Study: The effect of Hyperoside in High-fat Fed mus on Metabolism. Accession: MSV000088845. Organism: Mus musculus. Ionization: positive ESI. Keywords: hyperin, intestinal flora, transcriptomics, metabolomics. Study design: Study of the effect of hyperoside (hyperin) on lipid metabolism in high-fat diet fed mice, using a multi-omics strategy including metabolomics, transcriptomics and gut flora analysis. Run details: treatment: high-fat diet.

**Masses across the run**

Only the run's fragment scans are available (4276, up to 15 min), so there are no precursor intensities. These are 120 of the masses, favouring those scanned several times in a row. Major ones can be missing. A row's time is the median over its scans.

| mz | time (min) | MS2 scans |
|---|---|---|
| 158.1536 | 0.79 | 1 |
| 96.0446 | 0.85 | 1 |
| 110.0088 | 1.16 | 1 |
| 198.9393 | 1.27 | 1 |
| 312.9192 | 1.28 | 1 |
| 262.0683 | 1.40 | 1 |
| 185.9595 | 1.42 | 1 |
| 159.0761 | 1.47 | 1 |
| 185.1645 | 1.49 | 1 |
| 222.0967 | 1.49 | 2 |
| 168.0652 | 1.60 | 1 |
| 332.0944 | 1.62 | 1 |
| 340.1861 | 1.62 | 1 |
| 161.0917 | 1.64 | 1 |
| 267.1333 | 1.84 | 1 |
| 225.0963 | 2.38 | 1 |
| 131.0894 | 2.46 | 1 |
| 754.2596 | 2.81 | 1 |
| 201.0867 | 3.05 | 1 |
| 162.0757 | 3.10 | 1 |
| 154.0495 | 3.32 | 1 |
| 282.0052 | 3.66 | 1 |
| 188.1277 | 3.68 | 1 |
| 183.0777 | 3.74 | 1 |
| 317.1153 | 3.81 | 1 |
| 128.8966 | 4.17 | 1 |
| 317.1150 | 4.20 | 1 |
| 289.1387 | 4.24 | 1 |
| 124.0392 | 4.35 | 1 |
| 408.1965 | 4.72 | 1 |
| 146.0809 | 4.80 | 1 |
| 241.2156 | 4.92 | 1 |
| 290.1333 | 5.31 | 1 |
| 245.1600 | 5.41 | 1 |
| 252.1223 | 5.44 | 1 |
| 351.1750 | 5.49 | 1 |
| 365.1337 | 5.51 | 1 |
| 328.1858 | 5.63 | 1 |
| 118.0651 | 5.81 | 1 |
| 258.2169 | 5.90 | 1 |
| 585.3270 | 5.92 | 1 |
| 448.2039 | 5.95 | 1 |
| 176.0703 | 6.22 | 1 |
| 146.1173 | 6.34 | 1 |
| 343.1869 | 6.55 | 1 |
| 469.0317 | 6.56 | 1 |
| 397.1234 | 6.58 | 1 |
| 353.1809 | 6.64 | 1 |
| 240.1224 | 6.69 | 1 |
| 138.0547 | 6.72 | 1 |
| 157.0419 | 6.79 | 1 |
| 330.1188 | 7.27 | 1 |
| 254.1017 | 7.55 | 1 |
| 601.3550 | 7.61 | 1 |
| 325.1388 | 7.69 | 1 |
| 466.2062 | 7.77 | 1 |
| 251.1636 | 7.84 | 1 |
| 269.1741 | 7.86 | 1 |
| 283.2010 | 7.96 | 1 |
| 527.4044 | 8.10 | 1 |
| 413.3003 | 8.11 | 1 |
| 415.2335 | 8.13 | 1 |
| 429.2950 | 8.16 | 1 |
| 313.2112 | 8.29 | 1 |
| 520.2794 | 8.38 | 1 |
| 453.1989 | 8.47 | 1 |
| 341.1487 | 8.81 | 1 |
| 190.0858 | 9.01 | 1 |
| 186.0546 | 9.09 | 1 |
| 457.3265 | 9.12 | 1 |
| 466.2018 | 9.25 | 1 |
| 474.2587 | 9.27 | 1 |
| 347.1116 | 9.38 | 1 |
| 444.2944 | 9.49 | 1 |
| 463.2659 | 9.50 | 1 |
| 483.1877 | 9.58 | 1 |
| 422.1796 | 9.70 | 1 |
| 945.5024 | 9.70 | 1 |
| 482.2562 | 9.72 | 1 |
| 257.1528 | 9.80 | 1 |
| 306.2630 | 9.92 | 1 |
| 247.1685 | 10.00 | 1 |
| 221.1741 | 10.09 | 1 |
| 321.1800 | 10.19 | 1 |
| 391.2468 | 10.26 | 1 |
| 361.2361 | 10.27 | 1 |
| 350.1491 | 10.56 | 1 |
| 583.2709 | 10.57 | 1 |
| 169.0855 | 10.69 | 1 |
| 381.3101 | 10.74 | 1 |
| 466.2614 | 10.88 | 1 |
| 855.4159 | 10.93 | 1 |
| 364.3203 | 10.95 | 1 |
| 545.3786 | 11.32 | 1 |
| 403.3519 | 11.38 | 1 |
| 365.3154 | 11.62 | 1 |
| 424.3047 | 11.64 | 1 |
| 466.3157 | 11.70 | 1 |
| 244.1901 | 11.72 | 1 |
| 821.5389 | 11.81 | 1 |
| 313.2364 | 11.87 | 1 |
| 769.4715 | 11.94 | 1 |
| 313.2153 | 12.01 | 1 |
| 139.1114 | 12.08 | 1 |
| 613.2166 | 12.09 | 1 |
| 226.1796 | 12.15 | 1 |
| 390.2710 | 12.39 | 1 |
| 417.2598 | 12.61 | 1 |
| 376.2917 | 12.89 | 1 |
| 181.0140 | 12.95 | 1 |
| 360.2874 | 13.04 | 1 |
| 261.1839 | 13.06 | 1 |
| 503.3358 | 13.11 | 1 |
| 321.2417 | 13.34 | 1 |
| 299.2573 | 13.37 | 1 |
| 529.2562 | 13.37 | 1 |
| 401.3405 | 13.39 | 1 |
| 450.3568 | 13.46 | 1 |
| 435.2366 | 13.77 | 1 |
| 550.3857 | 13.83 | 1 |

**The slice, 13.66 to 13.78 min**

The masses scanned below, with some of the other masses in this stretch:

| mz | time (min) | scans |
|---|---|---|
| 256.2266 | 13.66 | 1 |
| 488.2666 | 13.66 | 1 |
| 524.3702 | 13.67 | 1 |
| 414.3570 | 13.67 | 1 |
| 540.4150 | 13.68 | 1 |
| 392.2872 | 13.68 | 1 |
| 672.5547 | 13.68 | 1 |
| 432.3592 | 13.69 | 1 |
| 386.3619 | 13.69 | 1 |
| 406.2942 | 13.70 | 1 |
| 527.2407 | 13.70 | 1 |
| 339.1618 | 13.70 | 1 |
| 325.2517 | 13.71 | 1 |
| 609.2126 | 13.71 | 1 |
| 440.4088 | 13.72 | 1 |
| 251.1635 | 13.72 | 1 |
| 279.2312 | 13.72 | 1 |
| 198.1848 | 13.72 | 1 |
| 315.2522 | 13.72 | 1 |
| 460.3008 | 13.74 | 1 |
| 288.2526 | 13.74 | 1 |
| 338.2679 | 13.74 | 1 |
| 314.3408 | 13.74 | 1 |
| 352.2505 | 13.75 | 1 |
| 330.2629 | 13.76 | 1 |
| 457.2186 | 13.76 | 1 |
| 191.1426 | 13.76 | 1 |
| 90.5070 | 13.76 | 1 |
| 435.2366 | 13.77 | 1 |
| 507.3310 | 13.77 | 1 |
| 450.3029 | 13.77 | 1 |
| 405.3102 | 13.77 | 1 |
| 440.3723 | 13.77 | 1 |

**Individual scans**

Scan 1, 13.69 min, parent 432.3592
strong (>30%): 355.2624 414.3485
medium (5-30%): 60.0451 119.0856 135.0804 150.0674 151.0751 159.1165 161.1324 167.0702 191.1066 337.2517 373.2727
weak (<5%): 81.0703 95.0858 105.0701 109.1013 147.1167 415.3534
Neutral losses: H2O to 414.3485. Small ions: 167.0702 C9H11O3+, 161.1324 C12H17+, 159.1165 C12H15+, 135.0804 C9H11O+, 119.0856 C9H11+. Formula candidates: C24H51NO3P+, score 0.15.

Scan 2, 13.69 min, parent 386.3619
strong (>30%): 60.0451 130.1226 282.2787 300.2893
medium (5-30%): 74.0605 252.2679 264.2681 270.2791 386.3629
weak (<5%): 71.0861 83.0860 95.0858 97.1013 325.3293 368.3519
The ion is C23H48NO3+.
Annotated peaks: m/z 60.0451 C2H6NO+; m/z 71.0861 C5H11+; m/z 74.0605 C3H8NO+; m/z 95.0858 C7H11+; m/z 130.1226 C7H16NO+; m/z 252.2679 C17H34N+; m/z 270.2791 C17H36NO+; m/z 282.2787 C18H36NO+; m/z 300.2893 C18H38NO2+ (C5H10O lost); m/z 368.3519 C23H46NO2+ (H2O lost); m/z 386.3629 C23H48NO3+ (precursor)

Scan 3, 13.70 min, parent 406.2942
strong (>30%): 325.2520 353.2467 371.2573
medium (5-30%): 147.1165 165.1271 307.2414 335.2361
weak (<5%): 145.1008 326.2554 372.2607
The ion is C24H40NO4+.
Annotated peaks: m/z 145.1008 C11H13+; m/z 147.1165 C11H15+; m/z 165.1271 C11H17O+; m/z 307.2414 C23H31+; m/z 325.2520 C23H33O+; m/z 335.2361 C24H31O+; m/z 353.2467 C24H33O2+ (2 H2O + NH3 lost); m/z 371.2573 C24H35O3+ (H2O + NH3 lost)

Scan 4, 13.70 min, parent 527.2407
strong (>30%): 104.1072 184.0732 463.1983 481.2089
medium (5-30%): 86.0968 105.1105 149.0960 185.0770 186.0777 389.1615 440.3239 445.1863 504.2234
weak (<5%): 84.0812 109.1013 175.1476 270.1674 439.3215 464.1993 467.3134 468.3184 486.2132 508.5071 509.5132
Small ions: 149.0960 C10H13O+, 104.1072 C5H14NO+, 86.0968 C5H12N+. Possible markers: 104.1072 (choline).

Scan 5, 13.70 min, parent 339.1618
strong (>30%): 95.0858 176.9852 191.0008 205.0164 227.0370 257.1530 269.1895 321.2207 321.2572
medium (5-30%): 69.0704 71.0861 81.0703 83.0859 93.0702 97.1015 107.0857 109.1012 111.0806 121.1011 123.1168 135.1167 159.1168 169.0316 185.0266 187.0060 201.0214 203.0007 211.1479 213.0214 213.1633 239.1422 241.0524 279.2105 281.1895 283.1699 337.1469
Small ions: 159.1168 C12H15+, 135.1167 C10H15+, 123.1168 C9H15+, 121.1011 C9H13+, 111.0806 C7H11O+, 109.1012 C8H13+, 107.0857 C8H11+, 97.1015 C7H13+, 95.0858 C7H11+, 93.0702 C7H9+, 83.0859 C6H11+, 81.0703 C6H9+.

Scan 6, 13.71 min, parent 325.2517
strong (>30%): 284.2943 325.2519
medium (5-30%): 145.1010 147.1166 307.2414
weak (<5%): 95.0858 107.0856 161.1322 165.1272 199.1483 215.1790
Tentative composition C23H33O+. Much of the strong signal is not assigned to this ion.

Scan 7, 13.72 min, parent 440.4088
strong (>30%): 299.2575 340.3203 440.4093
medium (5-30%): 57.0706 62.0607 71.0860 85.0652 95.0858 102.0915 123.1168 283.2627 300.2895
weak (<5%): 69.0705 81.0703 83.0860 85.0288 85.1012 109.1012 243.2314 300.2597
Tentative composition C27H54NO3+.
Annotated peaks: m/z 57.0706 C4H9+; m/z 62.0607 C2H8NO+; m/z 71.0860 C5H11+; m/z 81.0703 C6H9+; m/z 83.0860 C6H11+; m/z 85.0652 C5H9O+; m/z 95.0858 C7H11+; m/z 102.0915 C5H12NO+; m/z 109.1012 C8H13+; m/z 123.1168 C9H15+; m/z 283.2627 C18H35O2+; m/z 299.2575 C18H35O3+; m/z 300.2895 C18H38NO2+; m/z 340.3203 C21H42NO2+; m/z 440.4093 C27H54NO3+ (precursor)

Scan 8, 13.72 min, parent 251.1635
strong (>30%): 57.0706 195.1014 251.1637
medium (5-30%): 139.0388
[M+H]+ of C15H22O3, probably 3,5-Di-Tert-Butyl-4-Hydroxybenzoic Acid, CC(C)(C)c1cc(C(=O)O)cc(C(C)(C)C)c1O.
Annotated peaks: m/z 57.0706 C4H9+ from *C(C)(C)C; m/z 139.0388 C7H7O3+; m/z 195.1014 C11H15O3+ from *c1cc(C(=O)O)cc(C(C)(C)C)c1O; m/z 251.1637 C15H23O3+ (precursor)
Chance of each structure for C15H22O3 [M+H]+: 3,5-Di-Tert-Butyl-4-Hydroxybenzoic Acid, CC(C)(C)c1cc(C(=O)O)cc(C(C)(C)C)c1O, p=71%; not listed, p=29%

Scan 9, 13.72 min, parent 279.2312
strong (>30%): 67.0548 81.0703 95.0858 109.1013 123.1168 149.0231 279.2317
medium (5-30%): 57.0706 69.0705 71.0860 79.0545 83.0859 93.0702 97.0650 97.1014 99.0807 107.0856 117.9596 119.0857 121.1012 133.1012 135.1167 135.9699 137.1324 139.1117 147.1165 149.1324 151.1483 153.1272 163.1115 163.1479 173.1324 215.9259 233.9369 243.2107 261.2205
The ion is C18H31O2+.
Annotated peaks: m/z 57.0706 C4H9+; m/z 67.0548 C5H7+; m/z 69.0705 C5H9+; m/z 71.0860 C5H11+; m/z 79.0545 C6H7+; m/z 81.0703 C6H9+; m/z 83.0859 C6H11+; m/z 93.0702 C7H9+; m/z 95.0858 C7H11+; m/z 97.0650 C6H9O+; m/z 97.1014 C7H13+; m/z 99.0807 C6H11O+; m/z 107.0856 C8H11+; m/z 109.1013 C8H13+; m/z 119.0857 C9H11+; m/z 121.1012 C9H13+; m/z 123.1168 C9H15+; m/z 133.1012 C10H13+; m/z 135.1167 C10H15+; m/z 137.1324 C10H17+; m/z 139.1117 C9H15O+; m/z 147.1165 C11H15+; m/z 149.1324 C11H17+; m/z 151.1483 C11H19+; m/z 153.1272 C10H17O+; m/z 163.1115 C11H15O+; m/z 163.1479 C12H19+; m/z 243.2107 C18H27+ (2 H2O lost); m/z 261.2205 C18H29O+ (H2O lost); m/z 279.2317 C18H31O2+ (precursor)

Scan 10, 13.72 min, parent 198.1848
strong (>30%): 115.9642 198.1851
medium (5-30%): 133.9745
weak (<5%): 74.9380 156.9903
Tentative composition C12H24NO+. The call may need more than this one scan.

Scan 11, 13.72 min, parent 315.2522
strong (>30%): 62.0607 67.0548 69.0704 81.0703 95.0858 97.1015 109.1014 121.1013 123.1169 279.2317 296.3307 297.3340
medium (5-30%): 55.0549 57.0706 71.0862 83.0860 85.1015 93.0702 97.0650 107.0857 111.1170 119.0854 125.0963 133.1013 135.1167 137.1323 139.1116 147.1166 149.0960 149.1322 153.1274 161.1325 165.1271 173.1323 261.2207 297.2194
The ion is C18H35O4+.
Annotated peaks: m/z 55.0549 C4H7+; m/z 57.0706 C4H9+; m/z 67.0548 C5H7+; m/z 69.0704 C5H9+; m/z 71.0862 C5H11+; m/z 81.0703 C6H9+; m/z 83.0860 C6H11+; m/z 85.1015 C6H13+; m/z 93.0702 C7H9+; m/z 95.0858 C7H11+; m/z 97.0650 C6H9O+; m/z 97.1015 C7H13+; m/z 107.0857 C8H11+; m/z 109.1014 C8H13+; m/z 111.1170 C8H15+; m/z 119.0854 C9H11+; m/z 121.1013 C9H13+; m/z 123.1169 C9H15+; m/z 125.0963 C8H13O+; m/z 133.1013 C10H13+; m/z 135.1167 C10H15+; m/z 137.1323 C10H17+; m/z 139.1116 C9H15O+; m/z 147.1166 C11H15+; m/z 149.0960 C10H13O+; m/z 149.1322 C11H17+; m/z 153.1274 C10H17O+; m/z 161.1325 C12H17+; m/z 165.1271 C11H17O+; m/z 173.1323 C13H17+; m/z 261.2207 C18H29O+ (3 H2O lost); m/z 279.2317 C18H31O2+ (2 H2O lost)

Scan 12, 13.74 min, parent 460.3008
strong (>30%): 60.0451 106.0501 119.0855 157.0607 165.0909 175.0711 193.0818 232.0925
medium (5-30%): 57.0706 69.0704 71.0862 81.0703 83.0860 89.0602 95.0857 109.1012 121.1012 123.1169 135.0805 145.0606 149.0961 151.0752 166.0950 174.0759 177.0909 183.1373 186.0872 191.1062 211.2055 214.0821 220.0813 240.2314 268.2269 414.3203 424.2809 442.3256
Tentatively CCCCCCCCCCCCCC(=O)NCC(=O)NC(CO)C(=O)NC(CO)C(=O)O or a related isomer (C22H41N3O7, [M+H]+).
Annotated peaks: m/z 57.0706 C4H9+; m/z 60.0451 C2H6NO+; m/z 69.0704 C5H9+; m/z 71.0862 C5H11+; m/z 81.0703 C6H9+; m/z 83.0860 C6H11+; m/z 89.0602 C4H9O2+; m/z 95.0857 C7H11+; m/z 106.0501 C3H8NO3+; m/z 109.1012 C8H13+; m/z 119.0855 C9H11+; m/z 121.1012 C9H13+; m/z 123.1169 C9H15+; m/z 135.0805 C9H11O+; m/z 145.0606 C5H9N2O3+; m/z 149.0961 C10H13O+; m/z 151.0752 C9H11O2+; m/z 157.0607 C6H9N2O3+; m/z 165.0909 C10H13O2+; m/z 174.0759 C7H12NO4+; m/z 175.0711 C6H11N2O4+; m/z 177.0909 C11H13O2+; m/z 183.1373 C11H19O2+; m/z 186.0872 C7H12N3O3+; m/z 191.1062 C12H15O2+; m/z 193.0818 C6H13N2O5+; m/z 211.2055 C14H27O+; m/z 214.0821 C8H12N3O4+; m/z 220.0813 C8H14NO6+; m/z 232.0925 C8H14N3O5+; m/z 240.2314 C15H30NO+; m/z 268.2269 C16H30NO2+; m/z 424.2809 C22H38N3O5+ (2 H2O lost)

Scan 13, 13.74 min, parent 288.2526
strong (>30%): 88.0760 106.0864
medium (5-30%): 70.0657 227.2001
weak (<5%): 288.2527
Lauryl diethanolamide, C16H33NO3, [M+H]+, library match (level 2). SMILES CCCCCCCCCCCC(=O)N(CCO)CCO Chain, branch and double-bond positions are not determined.
Annotated peaks: m/z 70.0657 C4H8N+; m/z 88.0760 C4H10NO+; m/z 106.0864 C4H12NO2+; m/z 227.2001 C14H27O2+ (C2H7NO lost); m/z 288.2527 C16H34NO3+ (precursor)

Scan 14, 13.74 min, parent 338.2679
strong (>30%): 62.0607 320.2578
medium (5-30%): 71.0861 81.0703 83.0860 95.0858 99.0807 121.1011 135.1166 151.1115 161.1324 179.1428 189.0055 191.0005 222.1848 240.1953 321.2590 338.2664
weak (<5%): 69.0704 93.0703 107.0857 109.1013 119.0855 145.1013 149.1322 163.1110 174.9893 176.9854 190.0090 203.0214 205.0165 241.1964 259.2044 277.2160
Likely the lipid NAE 18:3;O (C20H35NO3, [M+H]+).
Annotated peaks: m/z 62.0607 C2H8NO+; m/z 71.0861 C5H11+; m/z 81.0703 C6H9+; m/z 83.0860 C6H11+; m/z 95.0858 C7H11+; m/z 99.0807 C6H11O+; m/z 121.1011 C9H13+; m/z 135.1166 C10H15+; m/z 151.1115 C10H15O+; m/z 161.1324 C12H17+; m/z 179.1428 C12H19O+; m/z 222.1848 C14H24NO+; m/z 240.1953 C14H26NO2+ (C6H10O lost); m/z 277.2160 C18H29O2+ (C2H7NO lost); m/z 320.2578 C20H34NO2+ (H2O lost); m/z 338.2664 C20H36NO3+ (precursor)

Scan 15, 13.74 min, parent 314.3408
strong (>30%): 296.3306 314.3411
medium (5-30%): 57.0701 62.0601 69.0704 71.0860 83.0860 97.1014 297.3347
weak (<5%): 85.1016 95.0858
Tentatively the lipid SPB 20:0;O (C20H43NO, [M+H]+).
Annotated peaks: m/z 57.0701 C4H9+; m/z 62.0601 C2H8NO+; m/z 69.0704 C5H9+; m/z 71.0860 C5H11+; m/z 83.0860 C6H11+; m/z 97.1014 C7H13+; m/z 296.3306 C20H42N+ (H2O lost); m/z 314.3411 C20H44NO+ (precursor)

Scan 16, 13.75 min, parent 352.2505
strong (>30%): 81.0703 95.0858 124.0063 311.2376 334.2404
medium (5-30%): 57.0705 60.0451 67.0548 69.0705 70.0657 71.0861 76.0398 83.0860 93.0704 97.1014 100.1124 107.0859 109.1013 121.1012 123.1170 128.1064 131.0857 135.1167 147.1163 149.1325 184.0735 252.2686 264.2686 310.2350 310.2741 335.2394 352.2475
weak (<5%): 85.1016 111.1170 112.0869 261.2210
Ion C17H38NO4S+, likely [M+H]+ of C17H37NO4S; structure open.
Annotated peaks: m/z 57.0705 C4H9+; m/z 60.0451 C2H6NO+; m/z 67.0548 C5H7+; m/z 69.0705 C5H9+; m/z 70.0657 C4H8N+; m/z 71.0861 C5H11+; m/z 76.0398 C2H6NO2+; m/z 81.0703 C6H9+; m/z 83.0860 C6H11+; m/z 85.1016 C6H13+; m/z 93.0704 C7H9+; m/z 95.0858 C7H11+; m/z 97.1014 C7H13+; m/z 100.1124 C6H14N+; m/z 107.0859 C8H11+; m/z 109.1013 C8H13+; m/z 111.1170 C8H15+; m/z 121.1012 C9H13+; m/z 123.1170 C9H15+; m/z 124.0063 C2H6NO3S+; m/z 128.1064 C7H14NO+; m/z 131.0857 C10H11+; m/z 135.1167 C10H15+; m/z 147.1163 C11H15+; m/z 149.1325 C11H17+; m/z 252.2686 C17H34N+; m/z 334.2404 C17H36NO3S+ (H2O lost); m/z 352.2475 C17H38NO4S+ (precursor)

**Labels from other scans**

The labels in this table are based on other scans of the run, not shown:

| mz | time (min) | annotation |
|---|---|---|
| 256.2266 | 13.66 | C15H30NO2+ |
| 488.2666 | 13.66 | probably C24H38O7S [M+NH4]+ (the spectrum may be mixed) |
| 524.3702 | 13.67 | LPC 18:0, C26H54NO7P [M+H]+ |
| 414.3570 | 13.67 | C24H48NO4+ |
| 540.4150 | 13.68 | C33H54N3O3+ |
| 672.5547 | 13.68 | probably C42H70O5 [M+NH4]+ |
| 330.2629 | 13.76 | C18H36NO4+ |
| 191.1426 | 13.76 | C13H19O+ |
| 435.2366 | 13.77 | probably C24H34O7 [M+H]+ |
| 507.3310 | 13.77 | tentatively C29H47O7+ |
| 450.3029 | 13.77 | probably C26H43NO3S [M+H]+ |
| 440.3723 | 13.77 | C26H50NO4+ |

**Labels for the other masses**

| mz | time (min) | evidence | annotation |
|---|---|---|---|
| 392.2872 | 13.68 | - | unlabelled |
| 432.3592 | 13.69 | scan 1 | unlabelled |
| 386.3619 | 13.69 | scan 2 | C23H48NO3+ |
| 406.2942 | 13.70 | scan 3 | C24H40NO4+ |
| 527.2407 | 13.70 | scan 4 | unlabelled |
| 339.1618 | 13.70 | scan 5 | unlabelled |
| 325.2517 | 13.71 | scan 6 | tentatively C23H33O+ (the spectrum may be mixed) |
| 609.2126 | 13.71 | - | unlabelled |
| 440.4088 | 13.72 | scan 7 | tentatively C27H54NO3+ |
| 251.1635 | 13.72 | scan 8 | likely 3,5-Di-Tert-Butyl-4-Hydroxybenzoic Acid, C15H22O3 [M+H]+, usually a lab contaminant |
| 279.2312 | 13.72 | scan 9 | C18H31O2+ |
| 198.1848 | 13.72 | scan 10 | tentatively C12H24NO+ |
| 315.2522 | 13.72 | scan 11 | C18H35O4+ |
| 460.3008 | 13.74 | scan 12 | tentatively CCCCCCCCCCCCCC(=O)NCC(=O)NC(CO)C(=O)NC(CO)C(=O)O or an isomer, C22H41N3O7 [M+H]+ |
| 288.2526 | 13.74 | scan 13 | putatively Lauryl diethanolamide or an isomer, C16H33NO3 [M+H]+, usually a lab contaminant |
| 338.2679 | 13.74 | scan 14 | likely NAE 18:3;O, C20H35NO3 [M+H]+ |
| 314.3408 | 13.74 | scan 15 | tentatively SPB 20:0;O, C20H43NO [M+H]+ |
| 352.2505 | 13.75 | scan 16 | probably C17H37NO4S [M+H]+ |
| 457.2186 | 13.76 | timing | probably [M+Na]+ of the molecule that gives 435.2366 (C24H34O7) |
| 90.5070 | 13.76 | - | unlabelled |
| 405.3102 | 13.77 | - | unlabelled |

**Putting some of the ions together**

- At 13.77 min, 2 masses probably come from one molecule, C24H34O7: 435.2366 [M+H]+ and 457.2186 [M+Na]+.